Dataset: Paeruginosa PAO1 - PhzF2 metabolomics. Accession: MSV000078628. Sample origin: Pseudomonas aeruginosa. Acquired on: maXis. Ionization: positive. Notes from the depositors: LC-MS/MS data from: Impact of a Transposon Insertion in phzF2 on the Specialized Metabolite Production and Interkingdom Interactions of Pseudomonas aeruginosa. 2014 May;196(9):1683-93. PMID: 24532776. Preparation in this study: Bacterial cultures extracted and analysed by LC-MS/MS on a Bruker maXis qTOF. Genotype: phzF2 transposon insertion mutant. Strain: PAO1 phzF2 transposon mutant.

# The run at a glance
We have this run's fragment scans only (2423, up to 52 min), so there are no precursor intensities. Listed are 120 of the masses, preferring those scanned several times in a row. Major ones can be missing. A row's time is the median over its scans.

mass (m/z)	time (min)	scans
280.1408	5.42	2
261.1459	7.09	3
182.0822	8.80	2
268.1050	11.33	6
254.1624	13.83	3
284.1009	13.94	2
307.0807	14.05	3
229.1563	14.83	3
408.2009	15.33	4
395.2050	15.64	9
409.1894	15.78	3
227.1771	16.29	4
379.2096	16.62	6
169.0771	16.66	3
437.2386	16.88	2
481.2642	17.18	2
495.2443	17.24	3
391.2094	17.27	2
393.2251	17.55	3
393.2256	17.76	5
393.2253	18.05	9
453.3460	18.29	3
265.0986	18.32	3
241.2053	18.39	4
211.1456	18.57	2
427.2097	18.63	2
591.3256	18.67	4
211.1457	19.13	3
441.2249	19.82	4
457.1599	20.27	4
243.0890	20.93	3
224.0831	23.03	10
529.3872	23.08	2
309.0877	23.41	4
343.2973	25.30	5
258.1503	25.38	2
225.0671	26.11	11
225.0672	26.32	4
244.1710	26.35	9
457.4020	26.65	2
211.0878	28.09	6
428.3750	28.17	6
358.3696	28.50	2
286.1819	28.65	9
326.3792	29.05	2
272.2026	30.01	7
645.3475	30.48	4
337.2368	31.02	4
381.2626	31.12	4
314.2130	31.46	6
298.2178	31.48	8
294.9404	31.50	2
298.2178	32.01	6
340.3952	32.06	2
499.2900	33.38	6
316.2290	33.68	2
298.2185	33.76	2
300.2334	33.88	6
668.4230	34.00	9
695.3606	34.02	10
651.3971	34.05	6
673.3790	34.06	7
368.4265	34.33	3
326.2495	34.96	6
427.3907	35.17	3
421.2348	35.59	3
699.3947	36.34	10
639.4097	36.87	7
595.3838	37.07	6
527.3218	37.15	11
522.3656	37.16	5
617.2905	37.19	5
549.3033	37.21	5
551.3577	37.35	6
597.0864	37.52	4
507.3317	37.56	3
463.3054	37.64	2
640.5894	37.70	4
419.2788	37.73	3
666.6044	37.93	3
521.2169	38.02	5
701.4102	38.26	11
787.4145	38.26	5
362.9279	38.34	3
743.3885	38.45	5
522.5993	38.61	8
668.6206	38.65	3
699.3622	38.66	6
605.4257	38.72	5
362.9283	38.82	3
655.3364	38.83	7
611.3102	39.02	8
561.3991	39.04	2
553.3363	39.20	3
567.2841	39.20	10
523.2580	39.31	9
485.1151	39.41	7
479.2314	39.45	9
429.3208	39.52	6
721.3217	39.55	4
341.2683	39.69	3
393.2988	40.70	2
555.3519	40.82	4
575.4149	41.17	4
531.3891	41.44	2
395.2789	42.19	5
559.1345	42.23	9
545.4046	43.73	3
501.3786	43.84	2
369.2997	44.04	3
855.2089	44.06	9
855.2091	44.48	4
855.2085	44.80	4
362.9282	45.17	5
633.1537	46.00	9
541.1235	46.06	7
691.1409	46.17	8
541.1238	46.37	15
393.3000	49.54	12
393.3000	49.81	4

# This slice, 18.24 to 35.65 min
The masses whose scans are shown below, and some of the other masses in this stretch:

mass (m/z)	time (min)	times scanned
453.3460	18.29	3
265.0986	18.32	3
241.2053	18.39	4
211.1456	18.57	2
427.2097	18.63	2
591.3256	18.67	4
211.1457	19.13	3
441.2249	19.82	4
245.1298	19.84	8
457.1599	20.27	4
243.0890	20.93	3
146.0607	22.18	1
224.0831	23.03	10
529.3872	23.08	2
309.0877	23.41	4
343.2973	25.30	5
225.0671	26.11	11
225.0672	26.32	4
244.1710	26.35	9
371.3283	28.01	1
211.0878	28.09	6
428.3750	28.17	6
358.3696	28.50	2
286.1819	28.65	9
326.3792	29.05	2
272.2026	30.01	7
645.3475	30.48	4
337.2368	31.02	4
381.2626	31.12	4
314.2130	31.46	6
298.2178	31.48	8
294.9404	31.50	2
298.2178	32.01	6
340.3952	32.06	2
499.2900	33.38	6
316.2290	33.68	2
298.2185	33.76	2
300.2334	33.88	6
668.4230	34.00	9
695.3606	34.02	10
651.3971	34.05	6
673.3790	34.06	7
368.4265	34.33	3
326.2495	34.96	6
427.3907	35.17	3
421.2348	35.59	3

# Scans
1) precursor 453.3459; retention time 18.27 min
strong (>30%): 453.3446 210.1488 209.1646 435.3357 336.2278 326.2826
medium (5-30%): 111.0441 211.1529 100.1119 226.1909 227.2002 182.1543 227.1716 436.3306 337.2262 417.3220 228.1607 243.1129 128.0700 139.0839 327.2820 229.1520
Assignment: Composition C24H45N4O4+; not identified further.
Peak assignments: 453.3446 = precursor | 417.3220 = C24H41N4O2+ | 336.2278 = C18H30N3O3+ | 243.1129 = C14H15N2O2+ | 227.2002 = C14H27O2+ | 226.1909 = C12H24N3O+ | 210.1488 = C12H20NO2+ | 209.1646 = C12H21N2O+ | 182.1543 = C11H20NO+ | 128.0700 = C6H10NO2+ | 111.0441 = C6H7O2+ | 100.1119 = C6H14N+

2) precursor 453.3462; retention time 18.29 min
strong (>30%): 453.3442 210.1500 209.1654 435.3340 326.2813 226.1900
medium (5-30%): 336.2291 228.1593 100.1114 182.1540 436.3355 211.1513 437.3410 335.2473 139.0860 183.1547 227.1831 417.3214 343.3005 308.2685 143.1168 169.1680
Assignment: Composition C24H45N4O4+; not identified further.
Peak assignments: 453.3442 = precursor | 435.3340 = C24H43N4O3+ | 417.3214 = C24H41N4O2+ | 336.2291 = C18H30N3O3+ | 335.2473 = C23H31N2+ | 308.2685 = C18H34N3O+ | 228.1593 = C12H22NO3+ | 209.1654 = C12H21N2O+ | 182.1540 = C11H20NO+ | 139.0860 = C7H11N2O+ | 100.1114 = C6H14N+

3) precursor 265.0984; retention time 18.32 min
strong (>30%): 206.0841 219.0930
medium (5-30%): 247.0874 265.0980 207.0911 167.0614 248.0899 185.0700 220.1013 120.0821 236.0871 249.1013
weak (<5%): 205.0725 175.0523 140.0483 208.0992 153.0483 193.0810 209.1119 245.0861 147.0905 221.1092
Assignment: Best ion formula, uncertain: C16H13N2O2+. This spectrum alone may not be enough to confirm it.
Chance of each structure for C16H12N2O2 [M+H]+: Perlolyrine, OCc1ccc(-c2nccc3c2[nH]c2ccccc23)o1: 25% | [2-(9H-pyrido[3,4-b]indol-1-yl)furan-3-yl]methanol, OCc1ccoc1-c1nccc2c1[nH]c1ccccc12: 17% | OCc1ccc(-c2nccc3[nH]c4ccccc4c23)o1: 5% | other: 53%
Peak assignments: 265.0980 = precursor | 247.0874 = C16H11N2O+ | 207.0911 = C14H11N2+ | 206.0841 = C14H10N2+• | 185.0700 = C11H9N2O+

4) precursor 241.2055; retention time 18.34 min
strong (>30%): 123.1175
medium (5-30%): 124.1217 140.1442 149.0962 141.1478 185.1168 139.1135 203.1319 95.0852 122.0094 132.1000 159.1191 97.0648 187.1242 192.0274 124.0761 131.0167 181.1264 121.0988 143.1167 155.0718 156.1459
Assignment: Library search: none. Formula: undetermined.

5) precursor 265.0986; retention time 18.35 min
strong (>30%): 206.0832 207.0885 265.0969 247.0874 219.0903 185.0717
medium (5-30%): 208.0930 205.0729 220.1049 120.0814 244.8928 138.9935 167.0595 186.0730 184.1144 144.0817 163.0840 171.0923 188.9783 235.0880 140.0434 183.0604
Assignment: Best ion formula, uncertain: C16H13N2O2+. This spectrum alone may not be enough to confirm it.
Chance of each structure for C16H12N2O2 [M+H]+: Perlolyrine, OCc1ccc(-c2nccc3c2[nH]c2ccccc23)o1: 29% | [2-(9H-pyrido[3,4-b]indol-1-yl)furan-3-yl]methanol, OCc1ccoc1-c1nccc2c1[nH]c1ccccc12: 19% | OCc1ccc(-c2nccc3[nH]c4ccccc4c23)o1: 5% | other: 47%
Peak assignments: 265.0969 = precursor | 247.0874 = C16H11N2O+ | 206.0832 = C14H10N2+• | 185.0717 = C11H9N2O+ | 167.0595 = C11H7N2+ | 144.0817 = C10H10N+

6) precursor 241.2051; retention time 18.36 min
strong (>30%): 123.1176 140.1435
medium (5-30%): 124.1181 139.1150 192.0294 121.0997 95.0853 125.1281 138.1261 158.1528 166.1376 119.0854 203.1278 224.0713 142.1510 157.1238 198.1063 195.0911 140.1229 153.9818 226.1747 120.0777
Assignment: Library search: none. Formula: undetermined.

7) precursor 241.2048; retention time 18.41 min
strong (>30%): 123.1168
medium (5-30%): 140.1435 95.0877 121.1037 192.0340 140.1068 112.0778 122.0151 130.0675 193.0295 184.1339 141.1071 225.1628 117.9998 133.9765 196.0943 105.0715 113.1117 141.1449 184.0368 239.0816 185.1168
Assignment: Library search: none. Formula: undetermined.

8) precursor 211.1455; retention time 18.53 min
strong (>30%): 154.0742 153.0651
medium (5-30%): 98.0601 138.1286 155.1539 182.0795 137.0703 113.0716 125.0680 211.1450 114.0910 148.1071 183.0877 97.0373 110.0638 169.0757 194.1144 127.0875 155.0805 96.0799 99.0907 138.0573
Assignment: Tentatively Cyclo(proline-leucine), CC(C)CC1NC(=O)C2CCCN2C1=O or a related isomer (C11H18N2O2, [M+H]+).
Chance of each structure for C11H18N2O2 [M+H]+: Cyclo(proline-leucine), CC(C)CC1NC(=O)C2CCCN2C1=O: 37% | CCCCC1NC(=O)C2CCCN2C1=O: 4% | other: 59%
Peak assignments: 211.1450 = precursor | 155.1539 = C9H19N2+ | 154.0742 = C7H10N2O2+• | 153.0651 = C7H9N2O2+ | 138.1286 = C9H16N+ | 137.0703 = C7H9N2O+ | 127.0875 = C6H11N2O+ | 114.0910 = C6H12NO+ | 113.0716 = C5H9N2O+ | 99.0907 = C5H11N2+ | 98.0601 = C5H8NO+ | 96.0799 = C6H10N+

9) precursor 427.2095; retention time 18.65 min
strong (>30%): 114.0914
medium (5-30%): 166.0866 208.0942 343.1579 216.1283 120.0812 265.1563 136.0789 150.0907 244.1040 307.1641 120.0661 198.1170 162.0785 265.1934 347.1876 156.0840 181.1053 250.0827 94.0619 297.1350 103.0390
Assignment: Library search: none. Formula: undetermined.

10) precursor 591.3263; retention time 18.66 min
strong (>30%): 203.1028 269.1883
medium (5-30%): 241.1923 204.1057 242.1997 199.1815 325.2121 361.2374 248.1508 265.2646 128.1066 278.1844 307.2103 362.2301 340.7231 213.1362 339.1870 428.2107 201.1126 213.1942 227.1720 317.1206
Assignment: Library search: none. Formula candidates: C28H52N2O7PS+ 0.09.

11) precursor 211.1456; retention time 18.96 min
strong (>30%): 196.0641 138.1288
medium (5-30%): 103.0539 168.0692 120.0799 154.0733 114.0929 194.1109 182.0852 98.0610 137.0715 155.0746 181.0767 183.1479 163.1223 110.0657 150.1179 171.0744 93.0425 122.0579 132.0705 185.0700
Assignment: Best ion formula, uncertain: C11H19N2O2+.

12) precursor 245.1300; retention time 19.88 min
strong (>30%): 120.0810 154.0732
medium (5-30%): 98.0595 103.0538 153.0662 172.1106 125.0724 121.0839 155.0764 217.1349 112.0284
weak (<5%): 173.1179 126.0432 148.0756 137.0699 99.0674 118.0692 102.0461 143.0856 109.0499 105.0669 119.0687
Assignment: Composition C14H17N2O2+; not identified further. Likely class: Carboxylic acids and derivatives.
Peak assignments: 154.0732 = C7H10N2O2+• | 153.0662 = C7H9N2O2+ | 120.0810 = C8H10N+ | 103.0538 = C8H7+ | 98.0595 = C5H8NO+

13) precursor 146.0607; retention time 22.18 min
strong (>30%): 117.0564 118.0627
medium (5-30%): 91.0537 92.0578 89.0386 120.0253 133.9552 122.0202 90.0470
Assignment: Best ion formula, uncertain: C9H8NO+. This spectrum alone may not be enough to confirm it.
Peak assignments: 117.0564 = C8H7N+• | 91.0537 = C7H7+ | 89.0386 = C7H5+

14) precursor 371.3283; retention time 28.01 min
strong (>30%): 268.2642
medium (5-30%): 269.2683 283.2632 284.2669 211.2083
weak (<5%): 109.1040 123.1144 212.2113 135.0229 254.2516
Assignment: Composition C21H43N2O3+; not identified further.
Peak assignments: 283.2632 = C18H35O2+ | 268.2642 = C17H34NO+

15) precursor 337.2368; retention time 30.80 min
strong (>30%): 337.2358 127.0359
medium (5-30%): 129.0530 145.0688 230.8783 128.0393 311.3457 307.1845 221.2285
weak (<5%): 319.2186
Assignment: Best ion formula, uncertain: C18H34NaO4+. This scan alone may not settle the call.
Peak assignments: 337.2358 = precursor | 129.0530 = C4H10NaO3+ | 127.0359 = C4H8NaO3+

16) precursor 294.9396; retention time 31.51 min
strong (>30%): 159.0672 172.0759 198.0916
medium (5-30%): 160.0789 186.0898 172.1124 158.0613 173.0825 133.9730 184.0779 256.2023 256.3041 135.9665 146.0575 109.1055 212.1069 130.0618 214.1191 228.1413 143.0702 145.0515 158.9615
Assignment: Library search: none. Formula: undetermined.

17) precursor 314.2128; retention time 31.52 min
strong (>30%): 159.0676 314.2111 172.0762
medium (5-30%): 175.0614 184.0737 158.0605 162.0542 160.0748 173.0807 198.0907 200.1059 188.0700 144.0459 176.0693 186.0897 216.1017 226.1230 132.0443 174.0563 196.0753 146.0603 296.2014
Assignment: Ion C20H28NO2+, likely [M+H]+ of C20H27NO2; structure open. Likely class: Quinolines and derivatives.
Peak assignments: 314.2111 = precursor | 296.2014 = C20H26NO+ | 226.1230 = C15H16NO+ | 216.1017 = C13H14NO2+ | 198.0907 = C13H12NO+ | 188.0700 = C11H10NO2+ | 172.0762 = C11H10NO+ | 162.0542 = C9H8NO2+ | 160.0748 = C10H10NO+ | 159.0676 = C10H9NO+• | 158.0605 = C10H8NO+ | 146.0603 = C9H8NO+ | 132.0443 = C8H6NO+

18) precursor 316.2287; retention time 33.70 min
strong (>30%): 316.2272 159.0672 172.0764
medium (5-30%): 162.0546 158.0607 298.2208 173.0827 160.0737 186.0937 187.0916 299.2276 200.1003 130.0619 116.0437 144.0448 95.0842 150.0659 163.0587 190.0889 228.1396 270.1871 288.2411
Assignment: Composition C20H30NO2+; not identified further. This ion alone may not settle the call.
Peak assignments: 316.2272 = precursor | 172.0764 = C11H10NO+ | 162.0546 = C9H8NO2+ | 159.0672 = C10H9NO+• | 158.0607 = C10H8NO+ | 144.0448 = C9H6NO+

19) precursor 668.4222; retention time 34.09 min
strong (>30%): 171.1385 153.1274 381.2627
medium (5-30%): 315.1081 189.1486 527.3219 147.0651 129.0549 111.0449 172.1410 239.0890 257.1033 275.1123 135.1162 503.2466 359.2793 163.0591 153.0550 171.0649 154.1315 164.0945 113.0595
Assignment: Ion C32H62NO13+, likely [M+NH4]+ of C32H58O13; structure open.
Chance of each structure for C32H58O13 [M+NH4]+: Rha-Rha-C10-C10, CCCCCCCC(CC(=O)O)OC(=O)CC(CCCCCCC)OC1OC(C)C(O)C(O)C1OC1OC(C)C(O)C(O)C1O: 47% | CCCCCCCC(CC(=O)O)OC(=O)CC(CCCCCCC)OC1OC(C)C(O)C(OC2OC(C)C(O)C(O)C2O)C1O: 12% | other: 41%
Peak assignments: 359.2793 = C20H39O5+ | 315.1081 = C14H19O8+ | 275.1123 = C12H19O7+ | 189.1486 = C10H21O3+ | 171.1385 = C10H19O2+ | 171.0649 = C8H11O4+ | 163.0591 = C6H11O5+ | 153.1274 = C10H17O+ | 153.0550 = C8H9O3+ | 147.0651 = C6H11O4+ | 135.1162 = C10H15+ | 129.0549 = C6H9O3+ | 113.0595 = C6H9O2+ | 111.0449 = C6H7O2+

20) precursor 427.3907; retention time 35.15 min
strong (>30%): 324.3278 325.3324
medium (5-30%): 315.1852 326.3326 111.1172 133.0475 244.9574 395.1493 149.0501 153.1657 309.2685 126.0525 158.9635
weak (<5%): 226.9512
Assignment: Composition C25H51N2O3+; not identified further. This scan alone may not settle the call.

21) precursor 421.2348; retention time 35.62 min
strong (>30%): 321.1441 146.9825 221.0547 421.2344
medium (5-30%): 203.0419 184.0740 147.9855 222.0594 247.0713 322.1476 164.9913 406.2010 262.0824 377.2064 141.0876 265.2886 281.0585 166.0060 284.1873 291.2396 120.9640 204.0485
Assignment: Ion C18H39NaO7P+, likely [M+Na]+ of C18H39O7P; structure open. Likely class: Organic phosphoric acids and derivatives.
Chance of each structure for C18H39O7P [M+Na]+: Tri(butoxyethyl)phosphate, CCCCOCCOP(=O)(OCCOCCCC)OCCOCCCC: 17% | other: 83%
Peak assignments: 421.2344 = precursor | 377.2064 = C16H35NaO6P+ | 321.1441 = C12H27NaO6P+ | 247.0713 = C8H17NaO5P+ | 221.0547 = C6H15NaO5P+ | 146.9825 = C2H5NaO4P+ | 141.0876 = C6H14NaO2+

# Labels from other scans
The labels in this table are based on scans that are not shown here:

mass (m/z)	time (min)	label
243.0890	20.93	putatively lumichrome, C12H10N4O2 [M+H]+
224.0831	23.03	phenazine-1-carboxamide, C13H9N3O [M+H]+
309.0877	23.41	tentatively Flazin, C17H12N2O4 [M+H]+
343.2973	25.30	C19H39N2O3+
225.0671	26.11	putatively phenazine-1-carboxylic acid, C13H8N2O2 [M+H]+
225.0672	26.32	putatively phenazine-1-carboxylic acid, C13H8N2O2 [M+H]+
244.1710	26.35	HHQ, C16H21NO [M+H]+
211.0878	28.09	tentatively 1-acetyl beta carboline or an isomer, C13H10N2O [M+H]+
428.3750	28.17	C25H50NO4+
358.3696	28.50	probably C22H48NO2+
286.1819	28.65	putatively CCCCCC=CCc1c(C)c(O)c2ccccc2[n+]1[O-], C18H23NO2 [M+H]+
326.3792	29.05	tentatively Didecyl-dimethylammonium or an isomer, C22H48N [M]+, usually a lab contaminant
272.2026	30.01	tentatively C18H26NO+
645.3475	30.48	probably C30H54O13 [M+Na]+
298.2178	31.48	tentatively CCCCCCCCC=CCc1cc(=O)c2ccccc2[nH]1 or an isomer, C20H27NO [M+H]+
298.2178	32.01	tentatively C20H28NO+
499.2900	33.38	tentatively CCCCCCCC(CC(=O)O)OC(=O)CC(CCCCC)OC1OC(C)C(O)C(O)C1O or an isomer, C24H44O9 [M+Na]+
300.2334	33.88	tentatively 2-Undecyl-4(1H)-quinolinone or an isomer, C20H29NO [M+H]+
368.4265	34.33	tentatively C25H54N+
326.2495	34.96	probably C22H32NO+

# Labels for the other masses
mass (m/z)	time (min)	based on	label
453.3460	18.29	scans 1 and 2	C24H45N4O4+
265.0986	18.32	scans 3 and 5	tentatively C16H13N2O2+
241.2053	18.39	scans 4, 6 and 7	unknown
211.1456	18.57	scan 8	tentatively Cyclo(proline-leucine) or an isomer, C11H18N2O2 [M+H]+
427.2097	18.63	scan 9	unknown
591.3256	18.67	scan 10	unknown
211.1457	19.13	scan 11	tentatively C11H19N2O2+
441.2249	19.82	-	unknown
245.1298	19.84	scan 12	C14H17N2O2+
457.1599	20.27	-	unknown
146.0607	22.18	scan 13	tentatively C9H8NO+
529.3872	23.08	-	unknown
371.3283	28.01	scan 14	C21H43N2O3+
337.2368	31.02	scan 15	tentatively C18H34NaO4+
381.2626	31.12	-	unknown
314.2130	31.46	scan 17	probably C20H27NO2 [M+H]+
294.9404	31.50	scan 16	unknown
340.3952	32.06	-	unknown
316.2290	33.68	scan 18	probably C20H30NO2+
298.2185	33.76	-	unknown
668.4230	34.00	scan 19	probably C32H58O13 [M+NH4]+
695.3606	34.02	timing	probably [M+2Na-H]+ of the molecule that gives 668.4230 (C32H58O13)
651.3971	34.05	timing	probably [M+H]+ of the molecule that gives 668.4230 (C32H58O13)
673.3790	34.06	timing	probably [M+Na]+ of the molecule that gives 668.4230 (C32H58O13)
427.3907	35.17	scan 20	probably C25H51N2O3+
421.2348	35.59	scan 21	probably C18H39O7P [M+Na]+

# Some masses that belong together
- At 34.00 min, 4 masses probably come from one molecule, C32H58O13: 668.4230 [M+NH4]+, 651.3971 [M+H]+, 673.3790 [M+Na]+ and 695.3606 [M+2Na-H]+.